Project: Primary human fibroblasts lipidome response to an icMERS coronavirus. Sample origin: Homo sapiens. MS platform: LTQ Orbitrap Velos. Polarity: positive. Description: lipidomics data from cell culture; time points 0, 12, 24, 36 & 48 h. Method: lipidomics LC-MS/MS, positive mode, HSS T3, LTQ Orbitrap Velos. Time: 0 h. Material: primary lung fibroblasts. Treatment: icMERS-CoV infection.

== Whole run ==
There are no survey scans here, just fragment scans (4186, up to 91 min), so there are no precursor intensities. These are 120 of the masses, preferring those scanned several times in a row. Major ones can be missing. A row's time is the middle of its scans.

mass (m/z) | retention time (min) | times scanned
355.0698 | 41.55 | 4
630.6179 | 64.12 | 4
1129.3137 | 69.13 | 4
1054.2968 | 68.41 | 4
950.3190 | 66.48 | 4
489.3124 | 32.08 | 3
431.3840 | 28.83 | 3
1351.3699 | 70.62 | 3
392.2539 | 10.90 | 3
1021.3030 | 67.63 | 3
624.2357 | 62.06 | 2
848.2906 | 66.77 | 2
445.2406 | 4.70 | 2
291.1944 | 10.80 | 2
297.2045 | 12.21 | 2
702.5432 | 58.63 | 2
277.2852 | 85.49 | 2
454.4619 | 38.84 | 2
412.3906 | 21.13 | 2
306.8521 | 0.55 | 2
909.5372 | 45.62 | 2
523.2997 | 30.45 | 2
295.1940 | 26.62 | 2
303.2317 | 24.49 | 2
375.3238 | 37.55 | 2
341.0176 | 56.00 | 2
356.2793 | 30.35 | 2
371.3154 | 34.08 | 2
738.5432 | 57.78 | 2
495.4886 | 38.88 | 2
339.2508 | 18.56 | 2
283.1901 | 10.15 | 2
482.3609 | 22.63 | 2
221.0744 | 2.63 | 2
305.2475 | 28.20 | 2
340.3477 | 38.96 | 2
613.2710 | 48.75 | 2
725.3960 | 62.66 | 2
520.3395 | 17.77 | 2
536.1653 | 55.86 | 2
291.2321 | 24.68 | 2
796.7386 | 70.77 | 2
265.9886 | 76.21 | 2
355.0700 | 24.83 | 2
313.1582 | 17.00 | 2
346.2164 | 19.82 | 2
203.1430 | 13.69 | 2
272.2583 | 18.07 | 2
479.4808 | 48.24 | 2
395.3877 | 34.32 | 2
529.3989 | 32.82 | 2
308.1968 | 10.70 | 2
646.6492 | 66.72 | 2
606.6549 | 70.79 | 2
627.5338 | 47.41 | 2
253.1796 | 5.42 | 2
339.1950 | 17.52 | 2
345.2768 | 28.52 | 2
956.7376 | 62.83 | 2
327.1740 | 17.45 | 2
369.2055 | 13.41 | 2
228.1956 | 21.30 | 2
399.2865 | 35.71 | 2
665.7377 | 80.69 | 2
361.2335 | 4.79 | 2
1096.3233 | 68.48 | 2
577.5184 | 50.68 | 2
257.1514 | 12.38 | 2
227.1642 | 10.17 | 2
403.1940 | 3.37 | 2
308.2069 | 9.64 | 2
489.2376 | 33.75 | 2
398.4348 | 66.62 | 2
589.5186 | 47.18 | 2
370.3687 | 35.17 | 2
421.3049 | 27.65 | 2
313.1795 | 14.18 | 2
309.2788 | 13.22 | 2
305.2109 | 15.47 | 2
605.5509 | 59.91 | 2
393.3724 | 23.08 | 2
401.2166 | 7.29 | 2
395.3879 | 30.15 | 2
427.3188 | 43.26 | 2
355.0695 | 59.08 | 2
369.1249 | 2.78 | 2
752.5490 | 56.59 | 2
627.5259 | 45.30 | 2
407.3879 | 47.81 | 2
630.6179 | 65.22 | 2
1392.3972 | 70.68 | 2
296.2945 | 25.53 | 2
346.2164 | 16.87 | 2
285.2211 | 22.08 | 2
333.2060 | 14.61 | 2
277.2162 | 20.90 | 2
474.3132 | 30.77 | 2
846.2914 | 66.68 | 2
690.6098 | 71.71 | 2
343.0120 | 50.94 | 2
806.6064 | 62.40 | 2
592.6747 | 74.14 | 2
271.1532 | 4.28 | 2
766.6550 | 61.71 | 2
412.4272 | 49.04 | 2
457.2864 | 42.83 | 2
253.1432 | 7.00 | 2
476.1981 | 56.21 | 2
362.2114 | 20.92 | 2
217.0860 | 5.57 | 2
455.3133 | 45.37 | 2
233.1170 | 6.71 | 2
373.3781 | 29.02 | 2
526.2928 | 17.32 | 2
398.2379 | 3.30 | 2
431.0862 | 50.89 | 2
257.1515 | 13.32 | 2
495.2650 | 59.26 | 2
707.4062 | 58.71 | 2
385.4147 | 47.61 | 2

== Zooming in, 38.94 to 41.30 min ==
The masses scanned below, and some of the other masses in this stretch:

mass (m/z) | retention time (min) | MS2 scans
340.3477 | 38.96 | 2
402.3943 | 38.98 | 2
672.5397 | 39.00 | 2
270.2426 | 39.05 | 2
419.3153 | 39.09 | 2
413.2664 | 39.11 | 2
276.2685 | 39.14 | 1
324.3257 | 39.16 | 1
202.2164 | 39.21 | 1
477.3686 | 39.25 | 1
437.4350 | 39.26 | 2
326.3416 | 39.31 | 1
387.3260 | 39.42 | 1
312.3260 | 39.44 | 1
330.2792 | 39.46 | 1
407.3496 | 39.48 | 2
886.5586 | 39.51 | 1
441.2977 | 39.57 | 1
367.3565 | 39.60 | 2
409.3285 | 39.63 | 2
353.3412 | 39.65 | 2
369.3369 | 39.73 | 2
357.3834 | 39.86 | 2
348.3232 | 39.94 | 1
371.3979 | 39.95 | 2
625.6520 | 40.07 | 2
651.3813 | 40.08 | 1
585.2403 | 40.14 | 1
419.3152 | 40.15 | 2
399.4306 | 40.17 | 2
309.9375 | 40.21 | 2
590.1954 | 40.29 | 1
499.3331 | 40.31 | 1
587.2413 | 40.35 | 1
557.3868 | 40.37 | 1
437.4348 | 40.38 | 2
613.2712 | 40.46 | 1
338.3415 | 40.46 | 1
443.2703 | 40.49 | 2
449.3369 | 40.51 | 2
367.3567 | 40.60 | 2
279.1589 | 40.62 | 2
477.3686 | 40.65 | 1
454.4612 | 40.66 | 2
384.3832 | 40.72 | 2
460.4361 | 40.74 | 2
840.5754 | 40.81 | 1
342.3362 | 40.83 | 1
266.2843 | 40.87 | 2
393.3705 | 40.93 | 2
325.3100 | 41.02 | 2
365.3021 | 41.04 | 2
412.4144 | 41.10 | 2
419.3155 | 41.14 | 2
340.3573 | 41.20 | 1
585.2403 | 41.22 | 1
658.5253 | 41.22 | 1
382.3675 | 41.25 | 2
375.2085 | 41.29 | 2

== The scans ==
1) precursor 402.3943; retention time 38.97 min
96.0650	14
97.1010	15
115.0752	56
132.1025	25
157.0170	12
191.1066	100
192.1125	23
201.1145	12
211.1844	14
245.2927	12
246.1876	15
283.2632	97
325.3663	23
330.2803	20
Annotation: Tentative formulas, best first: C24H52NO3+, score 0.25. Low-mass fragments fit 132.1025 C6H14NO2+, 115.0752 C6H11O2+, 97.1010 C7H13+.

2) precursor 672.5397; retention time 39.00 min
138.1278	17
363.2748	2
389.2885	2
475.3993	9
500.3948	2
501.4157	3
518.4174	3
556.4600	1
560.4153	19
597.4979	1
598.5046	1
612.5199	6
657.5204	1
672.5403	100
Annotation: Tentative formulas, best first: C38H74NO8+, score 0.87. Top candidate: [M+H]+ of C38H73NO8. Assuming C38H74NO8+: assigned ions: 612.5199 C36H70NO6+, 598.5046 C35H68NO6+, 560.4153 C30H58NO8+, 501.4157 C29H57O6+, 500.3948 C28H54NO6+, 475.3993 C27H55O6+, 389.2885 C21H41O6+, 363.2748 C19H39O6+, 138.1278 C9H16N+. Precursor loses C2H4O2 to 612.5199.

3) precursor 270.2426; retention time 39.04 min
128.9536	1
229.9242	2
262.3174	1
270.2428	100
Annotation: Tentative composition C16H32NO2+.

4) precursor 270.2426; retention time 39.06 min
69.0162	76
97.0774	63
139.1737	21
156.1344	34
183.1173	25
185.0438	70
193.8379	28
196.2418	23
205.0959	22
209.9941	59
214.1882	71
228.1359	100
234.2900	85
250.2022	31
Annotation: Tentative composition C16H32NO2+. Much of the strong signal is not assigned to this ion.

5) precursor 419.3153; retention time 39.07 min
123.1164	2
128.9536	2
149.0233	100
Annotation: Likely formula C26H42O4 ([M+H]+, ion C26H43O4+). Likely class: Benzene and substituted derivatives.
Assigned peaks: 149.0233 C8H5O3+
Structure candidates for C26H42O4 [M+H]+, most likely first: 13% Diisononyl phthalate, CC(C)CCCCCCOC(=O)c1ccccc1C(=O)OCCCCCCC(C)C | 7% Octyl decyl phthalate, CCCCCCCCCCOC(=O)c1ccccc1C(=O)OCCCCCCCC | 5% 2-O-(5-methylhexyl) 1-O-undecyl benzene-1,2-dicarboxylate, CCCCCCCCCCCOC(=O)c1ccccc1C(=O)OCCCCC(C)C | 5% 1-O-dodecyl 2-O-(4-methylpentyl) benzene-1,2-dicarboxylate, CCCCCCCCCCCCOC(=O)c1ccccc1C(=O)OCCCC(C)C | 5% Dinonyl phthalate, CCCCCCCCCOC(=O)c1ccccc1C(=O)OCCCCCCCCC | 65% not listed

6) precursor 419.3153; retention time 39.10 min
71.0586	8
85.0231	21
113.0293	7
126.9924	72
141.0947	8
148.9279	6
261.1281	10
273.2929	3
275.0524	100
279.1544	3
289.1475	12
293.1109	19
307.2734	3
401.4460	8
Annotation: The ion is C26H43O4+. A better scan would help confirm this. Much of the strong signal is not assigned to this ion.

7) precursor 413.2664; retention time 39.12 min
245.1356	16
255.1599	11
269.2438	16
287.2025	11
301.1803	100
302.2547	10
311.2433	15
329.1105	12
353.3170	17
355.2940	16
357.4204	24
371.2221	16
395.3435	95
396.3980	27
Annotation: Tentative composition C24H38NaO4+.

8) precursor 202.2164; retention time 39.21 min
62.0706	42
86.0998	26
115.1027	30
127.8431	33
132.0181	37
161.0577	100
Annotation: Tentative composition C12H28NO+. Much of the strong signal is not assigned to this ion.

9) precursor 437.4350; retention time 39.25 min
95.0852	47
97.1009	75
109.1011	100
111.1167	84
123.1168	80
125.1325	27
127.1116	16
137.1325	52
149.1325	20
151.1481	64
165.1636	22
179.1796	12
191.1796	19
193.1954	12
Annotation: The ion is C29H57O2+.
Assigned peaks: 193.1954 C14H25+ | 191.1796 C14H23+ | 179.1796 C13H23+ | 165.1636 C12H21+ | 151.1481 C11H19+ | 149.1325 C11H17+ | 137.1325 C10H17+ | 127.1116 C8H15O+ | 125.1325 C9H17+ | 123.1168 C9H15+ | 111.1167 C8H15+ | 109.1011 C8H13+ | 97.1009 C7H13+ | 95.0852 C7H11+

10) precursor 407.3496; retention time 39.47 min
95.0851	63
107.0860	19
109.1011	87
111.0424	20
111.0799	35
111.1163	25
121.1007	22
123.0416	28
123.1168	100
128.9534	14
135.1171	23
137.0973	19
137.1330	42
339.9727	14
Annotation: Tentative formulas, best first: C24H48NaO3+, score 0.13. Low-mass fragments fit 137.1330 C10H17+, 135.1171 C10H15+, 123.1168 C9H15+, 121.1007 C9H13+, 111.1163 C8H15+, 109.1011 C8H13+, 107.0860 C8H11+, 95.0851 C7H11+.

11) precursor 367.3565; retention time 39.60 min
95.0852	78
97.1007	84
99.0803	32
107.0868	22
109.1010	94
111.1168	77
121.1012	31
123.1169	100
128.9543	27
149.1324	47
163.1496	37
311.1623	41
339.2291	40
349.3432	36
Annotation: Likely formula C24H46O2 ([M+H]+, ion C24H47O2+).
Assigned peaks: 149.1324 C11H17+ | 123.1169 C9H15+ | 121.1012 C9H13+ | 111.1168 C8H15+ | 109.1010 C8H13+ | 99.0803 C6H11O+ | 97.1007 C7H13+ | 95.0852 C7H11+

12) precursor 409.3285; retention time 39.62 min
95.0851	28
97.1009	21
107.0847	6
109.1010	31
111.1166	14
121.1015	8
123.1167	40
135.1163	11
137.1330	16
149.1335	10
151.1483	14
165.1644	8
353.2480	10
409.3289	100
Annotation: Tentative formulas, best first: C23H46NaO4+, score 0.12. Low-mass fragments fit 151.1483 C11H19+, 137.1330 C10H17+, 135.1163 C10H15+, 123.1167 C9H15+, 121.1015 C9H13+, 111.1166 C8H15+, 109.1010 C8H13+, 97.1009 C7H13+, 95.0851 C7H11+.

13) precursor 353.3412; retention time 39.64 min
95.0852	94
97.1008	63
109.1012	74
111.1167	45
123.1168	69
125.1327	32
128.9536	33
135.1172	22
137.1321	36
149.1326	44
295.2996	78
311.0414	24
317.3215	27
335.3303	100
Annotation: Likely formula C23H44O2 ([M+H]+, ion C23H45O2+).
Assigned peaks: 335.3303 C23H43O+ (H2O lost) | 295.2996 C20H39O+ (C3H6O lost) | 149.1326 C11H17+ | 137.1321 C10H17+ | 135.1172 C10H15+ | 125.1327 C9H17+ | 123.1168 C9H15+ | 111.1167 C8H15+ | 109.1012 C8H13+ | 97.1008 C7H13+ | 95.0852 C7H11+

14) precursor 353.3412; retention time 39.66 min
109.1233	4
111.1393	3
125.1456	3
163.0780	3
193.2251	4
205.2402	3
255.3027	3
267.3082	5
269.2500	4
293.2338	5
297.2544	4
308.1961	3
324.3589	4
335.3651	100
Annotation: The ion is C23H45O2+. A better scan would help confirm this. Much of the strong signal is not assigned to this ion.

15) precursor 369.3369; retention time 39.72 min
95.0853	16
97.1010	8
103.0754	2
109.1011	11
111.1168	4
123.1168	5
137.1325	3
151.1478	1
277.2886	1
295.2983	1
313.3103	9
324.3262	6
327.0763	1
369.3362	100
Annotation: The ion is C23H45O3+.
Assigned peaks: 369.3362 C23H45O3+ precursor | 313.3103 C20H41O2+ (C3H4O lost) | 295.2983 C20H39O+ (C3H6O2 lost) | 277.2886 C20H37+ (C3H8O3 lost) | 151.1478 C11H19+ | 137.1325 C10H17+ | 123.1168 C9H15+ | 111.1168 C8H15+ | 109.1011 C8H13+ | 103.0754 C5H11O2+ | 97.1010 C7H13+ | 95.0853 C7H11+

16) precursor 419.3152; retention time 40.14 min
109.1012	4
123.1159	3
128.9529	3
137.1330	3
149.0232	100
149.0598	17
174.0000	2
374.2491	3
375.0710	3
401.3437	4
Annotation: Likely formula C26H42O4 ([M+H]+, ion C26H43O4+).
Assigned peaks: 149.0598 C9H9O2+ | 149.0232 C8H5O3+

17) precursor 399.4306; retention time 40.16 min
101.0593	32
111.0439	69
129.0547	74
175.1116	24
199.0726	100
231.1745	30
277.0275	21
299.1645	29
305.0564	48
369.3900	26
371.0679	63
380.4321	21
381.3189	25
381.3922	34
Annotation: Low-mass fragments fit 129.0547 C6H9O3+, 111.0439 C6H7O2+.

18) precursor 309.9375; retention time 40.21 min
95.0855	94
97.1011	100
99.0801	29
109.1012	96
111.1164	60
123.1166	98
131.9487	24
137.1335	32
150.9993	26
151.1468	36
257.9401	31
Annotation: Low-mass fragments fit 109.1012 C8H13+, 99.0801 C6H11O+, 97.1011 C7H13+, 95.0855 C7H11+.

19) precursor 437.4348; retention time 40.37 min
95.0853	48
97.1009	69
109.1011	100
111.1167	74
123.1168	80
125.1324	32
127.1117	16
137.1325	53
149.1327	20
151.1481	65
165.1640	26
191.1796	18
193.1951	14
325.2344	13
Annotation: Likely formula C29H56O2 ([M+H]+, ion C29H57O2+).
Assigned peaks: 193.1951 C14H25+ | 191.1796 C14H23+ | 165.1640 C12H21+ | 151.1481 C11H19+ | 149.1327 C11H17+ | 137.1325 C10H17+ | 127.1117 C8H15O+ | 125.1324 C9H17+ | 123.1168 C9H15+ | 111.1167 C8H15+ | 109.1011 C8H13+ | 97.1009 C7H13+ | 95.0853 C7H11+

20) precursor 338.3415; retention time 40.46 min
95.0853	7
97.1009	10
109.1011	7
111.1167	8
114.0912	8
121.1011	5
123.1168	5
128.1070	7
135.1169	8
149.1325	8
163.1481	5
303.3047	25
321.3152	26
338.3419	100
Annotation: C22H43NO, seen as [M+H]+: FA 22:1 amide. The chain is known only by its carbons and double bonds.
Assigned peaks: 338.3419 C22H44NO+ precursor | 321.3152 C22H41O+ (NH3 lost) | 303.3047 C22H39+ (H2O + NH3 lost) | 163.1481 C12H19+ | 149.1325 C11H17+ | 135.1169 C10H15+ | 128.1070 C7H14NO+ | 123.1168 C9H15+ | 121.1011 C9H13+ | 114.0912 C6H12NO+ | 111.1167 C8H15+ | 109.1011 C8H13+ | 97.1009 C7H13+

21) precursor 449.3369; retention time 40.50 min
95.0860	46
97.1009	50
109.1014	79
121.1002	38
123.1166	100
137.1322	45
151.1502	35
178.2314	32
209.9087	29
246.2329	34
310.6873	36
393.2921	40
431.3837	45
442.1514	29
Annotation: Tentative composition C26H45N2O4+.

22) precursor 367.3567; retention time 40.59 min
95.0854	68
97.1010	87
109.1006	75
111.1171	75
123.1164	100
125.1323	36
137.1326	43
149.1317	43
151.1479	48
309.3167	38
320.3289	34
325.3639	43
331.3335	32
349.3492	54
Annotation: Tentatively the lipid FA 24:1 (C24H46O2, [M+H]+).
Assigned peaks: 151.1479 C11H19+ | 149.1317 C11H17+ | 137.1326 C10H17+ | 125.1323 C9H17+ | 123.1164 C9H15+ | 111.1171 C8H15+ | 109.1006 C8H13+ | 97.1010 C7H13+ | 95.0854 C7H11+

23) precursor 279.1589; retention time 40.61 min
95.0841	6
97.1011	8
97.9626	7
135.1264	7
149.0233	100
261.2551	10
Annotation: Likely formula C16H22O4 ([M+H]+, ion C16H23O4+). Likely class: Benzene and substituted derivatives.
Assigned peaks: 149.0233 C8H5O3+ | 97.1011 C7H13+

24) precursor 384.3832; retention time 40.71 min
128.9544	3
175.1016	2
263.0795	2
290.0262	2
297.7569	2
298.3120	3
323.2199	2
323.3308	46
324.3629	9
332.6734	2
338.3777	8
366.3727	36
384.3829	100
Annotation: Likely formula C24H49NO2 ([M+H]+, ion C24H50NO2+).
Assigned peaks: 384.3829 C24H50NO2+ precursor | 366.3727 C24H48NO+ (H2O lost) | 338.3777 C23H48N+ (CH2O2 lost) | 324.3629 C22H46N+ (C2H4O2 lost) | 323.3308 C22H43O+ (C2H7NO lost)
Structure candidates for C24H49NO2 [M+H]+, most likely first: 29% NAE 22:0, CCCCCCCCCCCCCCCCCCCCCC(=O)NCCO | 71% not listed

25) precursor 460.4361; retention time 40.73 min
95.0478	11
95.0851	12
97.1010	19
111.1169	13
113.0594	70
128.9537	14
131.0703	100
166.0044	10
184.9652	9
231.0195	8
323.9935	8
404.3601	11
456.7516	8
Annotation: Tentative composition C27H58NO4+.
Assigned peaks: 131.0703 C6H11O3+ | 113.0594 C6H9O2+ | 111.1169 C8H15+ | 97.1010 C7H13+ | 95.0851 C7H11+

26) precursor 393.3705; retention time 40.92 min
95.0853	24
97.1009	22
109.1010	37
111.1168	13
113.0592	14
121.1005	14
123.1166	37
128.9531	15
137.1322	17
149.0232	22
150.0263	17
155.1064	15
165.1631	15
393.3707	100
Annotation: Low-mass fragments fit 165.1631 C12H21+, 155.1064 C9H15O2+, 137.1322 C10H17+, 123.1166 C9H15+, 121.1005 C9H13+, 111.1168 C8H15+, 109.1010 C8H13+, 97.1009 C7H13+, 95.0853 C7H11+.

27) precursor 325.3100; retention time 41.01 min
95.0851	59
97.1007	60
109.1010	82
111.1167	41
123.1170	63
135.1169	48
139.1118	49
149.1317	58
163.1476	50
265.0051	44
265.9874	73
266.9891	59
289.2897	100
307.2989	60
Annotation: Likely formula C21H40O2 ([M+H]+, ion C21H41O2+).
Assigned peaks: 307.2989 C21H39O+ (H2O lost) | 289.2897 C21H37+ (2 H2O lost) | 163.1476 C12H19+ | 149.1317 C11H17+ | 139.1118 C9H15O+ | 135.1169 C10H15+ | 123.1170 C9H15+ | 111.1167 C8H15+ | 109.1010 C8H13+ | 97.1007 C7H13+ | 95.0851 C7H11+

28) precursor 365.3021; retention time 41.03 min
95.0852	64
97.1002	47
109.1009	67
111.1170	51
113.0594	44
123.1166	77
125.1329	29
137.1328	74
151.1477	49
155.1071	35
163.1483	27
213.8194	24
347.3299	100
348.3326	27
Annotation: Low-mass fragments fit 163.1483 C12H19+, 155.1071 C9H15O2+, 151.1477 C11H19+, 137.1328 C10H17+, 125.1329 C9H17+, 123.1166 C9H15+, 113.0594 C6H9O2+, 111.1170 C8H15+, 109.1009 C8H13+, 95.0852 C7H11+.

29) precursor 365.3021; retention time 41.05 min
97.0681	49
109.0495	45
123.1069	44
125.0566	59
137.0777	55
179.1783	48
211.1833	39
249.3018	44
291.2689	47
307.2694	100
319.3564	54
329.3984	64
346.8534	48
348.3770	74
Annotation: Low-mass fragments fit 109.0495 C3H9O4+.

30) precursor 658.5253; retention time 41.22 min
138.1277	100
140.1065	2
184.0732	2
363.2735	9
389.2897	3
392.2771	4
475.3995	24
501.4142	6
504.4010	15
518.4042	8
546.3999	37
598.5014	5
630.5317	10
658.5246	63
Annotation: Tentative formulas, best first: C37H72NO8+, score 0.77. Assuming C37H72NO8+: assigned product ions: 630.5317 C36H72NO7+, 598.5014 C35H68NO6+, 546.3999 C29H56NO8+, 518.4042 C28H56NO7+, 501.4142 C29H57O6+, 475.3995 C27H55O6+, 363.2735 C19H39O6+, 138.1277 C9H16N+. Precursor loses CO to 630.5317.

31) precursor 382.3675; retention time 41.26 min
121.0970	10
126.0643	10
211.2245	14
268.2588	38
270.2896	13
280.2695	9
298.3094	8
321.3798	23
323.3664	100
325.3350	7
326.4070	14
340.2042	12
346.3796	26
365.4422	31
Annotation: Tentative composition C24H48NO2+. Much of the strong signal is not assigned to this ion.

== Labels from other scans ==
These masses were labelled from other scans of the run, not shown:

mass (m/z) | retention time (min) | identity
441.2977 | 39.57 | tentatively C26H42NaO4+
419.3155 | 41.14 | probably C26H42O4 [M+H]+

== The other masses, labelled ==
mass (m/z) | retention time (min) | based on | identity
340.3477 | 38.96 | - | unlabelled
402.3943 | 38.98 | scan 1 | unlabelled
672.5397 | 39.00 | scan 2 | unlabelled
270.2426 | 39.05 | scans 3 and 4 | tentatively C16H32NO2+
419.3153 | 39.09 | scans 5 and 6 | probably C26H42O4 [M+H]+
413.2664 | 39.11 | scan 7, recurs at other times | tentatively C24H38NaO4+ (perhaps background, or a peak's tail)
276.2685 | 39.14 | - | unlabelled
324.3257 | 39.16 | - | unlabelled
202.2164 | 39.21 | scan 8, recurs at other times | tentatively C12H28NO+ (the spectrum may be mixed) (perhaps background, or a peak's tail)
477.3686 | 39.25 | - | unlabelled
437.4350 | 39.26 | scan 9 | C29H57O2+
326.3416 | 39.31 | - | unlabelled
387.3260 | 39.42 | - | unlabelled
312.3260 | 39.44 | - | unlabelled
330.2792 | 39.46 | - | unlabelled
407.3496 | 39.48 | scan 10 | unlabelled
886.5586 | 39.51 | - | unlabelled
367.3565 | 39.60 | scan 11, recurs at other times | probably C24H46O2 [M+H]+ (perhaps background, or a peak's tail)
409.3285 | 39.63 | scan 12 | unlabelled
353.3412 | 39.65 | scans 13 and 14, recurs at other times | probably C23H44O2 [M+H]+ (perhaps background, or a peak's tail)
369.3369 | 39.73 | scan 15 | C23H45O3+
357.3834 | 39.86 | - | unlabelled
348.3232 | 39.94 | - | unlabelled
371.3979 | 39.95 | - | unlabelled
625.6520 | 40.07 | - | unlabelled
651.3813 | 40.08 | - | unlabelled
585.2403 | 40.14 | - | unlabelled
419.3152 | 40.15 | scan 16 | probably C26H42O4 [M+H]+
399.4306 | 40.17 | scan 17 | unlabelled
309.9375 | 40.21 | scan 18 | unlabelled
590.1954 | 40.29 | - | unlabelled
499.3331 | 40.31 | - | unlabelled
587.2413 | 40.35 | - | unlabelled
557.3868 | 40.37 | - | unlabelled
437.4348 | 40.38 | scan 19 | probably C29H56O2 [M+H]+
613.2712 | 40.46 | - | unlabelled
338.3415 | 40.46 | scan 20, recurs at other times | putatively FA 22:1 amide, C22H43NO [M+H]+, usually a lab contaminant (perhaps background, or a peak's tail)
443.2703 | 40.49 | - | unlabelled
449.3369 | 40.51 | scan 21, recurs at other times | tentatively C26H45N2O4+ (perhaps background, or a peak's tail)
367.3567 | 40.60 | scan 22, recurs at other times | tentatively FA 24:1, C24H46O2 [M+H]+ (perhaps background, or a peak's tail)
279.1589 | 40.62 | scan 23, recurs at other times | probably C16H22O4 [M+H]+ (perhaps background, or a peak's tail)
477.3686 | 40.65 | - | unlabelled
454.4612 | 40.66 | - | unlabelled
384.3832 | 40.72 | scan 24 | probably C24H49NO2 [M+H]+
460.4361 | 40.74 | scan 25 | tentatively C27H58NO4+
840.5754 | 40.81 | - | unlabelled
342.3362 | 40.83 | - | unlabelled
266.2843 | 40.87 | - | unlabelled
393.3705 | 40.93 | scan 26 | unlabelled
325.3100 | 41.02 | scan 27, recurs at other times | probably C21H40O2 [M+H]+ (perhaps background, or a peak's tail)
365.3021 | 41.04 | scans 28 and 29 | unlabelled
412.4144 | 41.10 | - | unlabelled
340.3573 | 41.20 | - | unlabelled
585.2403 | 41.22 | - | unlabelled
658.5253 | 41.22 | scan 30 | unlabelled
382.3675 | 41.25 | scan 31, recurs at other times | tentatively C24H48NO2+ (the spectrum may be mixed) (perhaps background, or a peak's tail)
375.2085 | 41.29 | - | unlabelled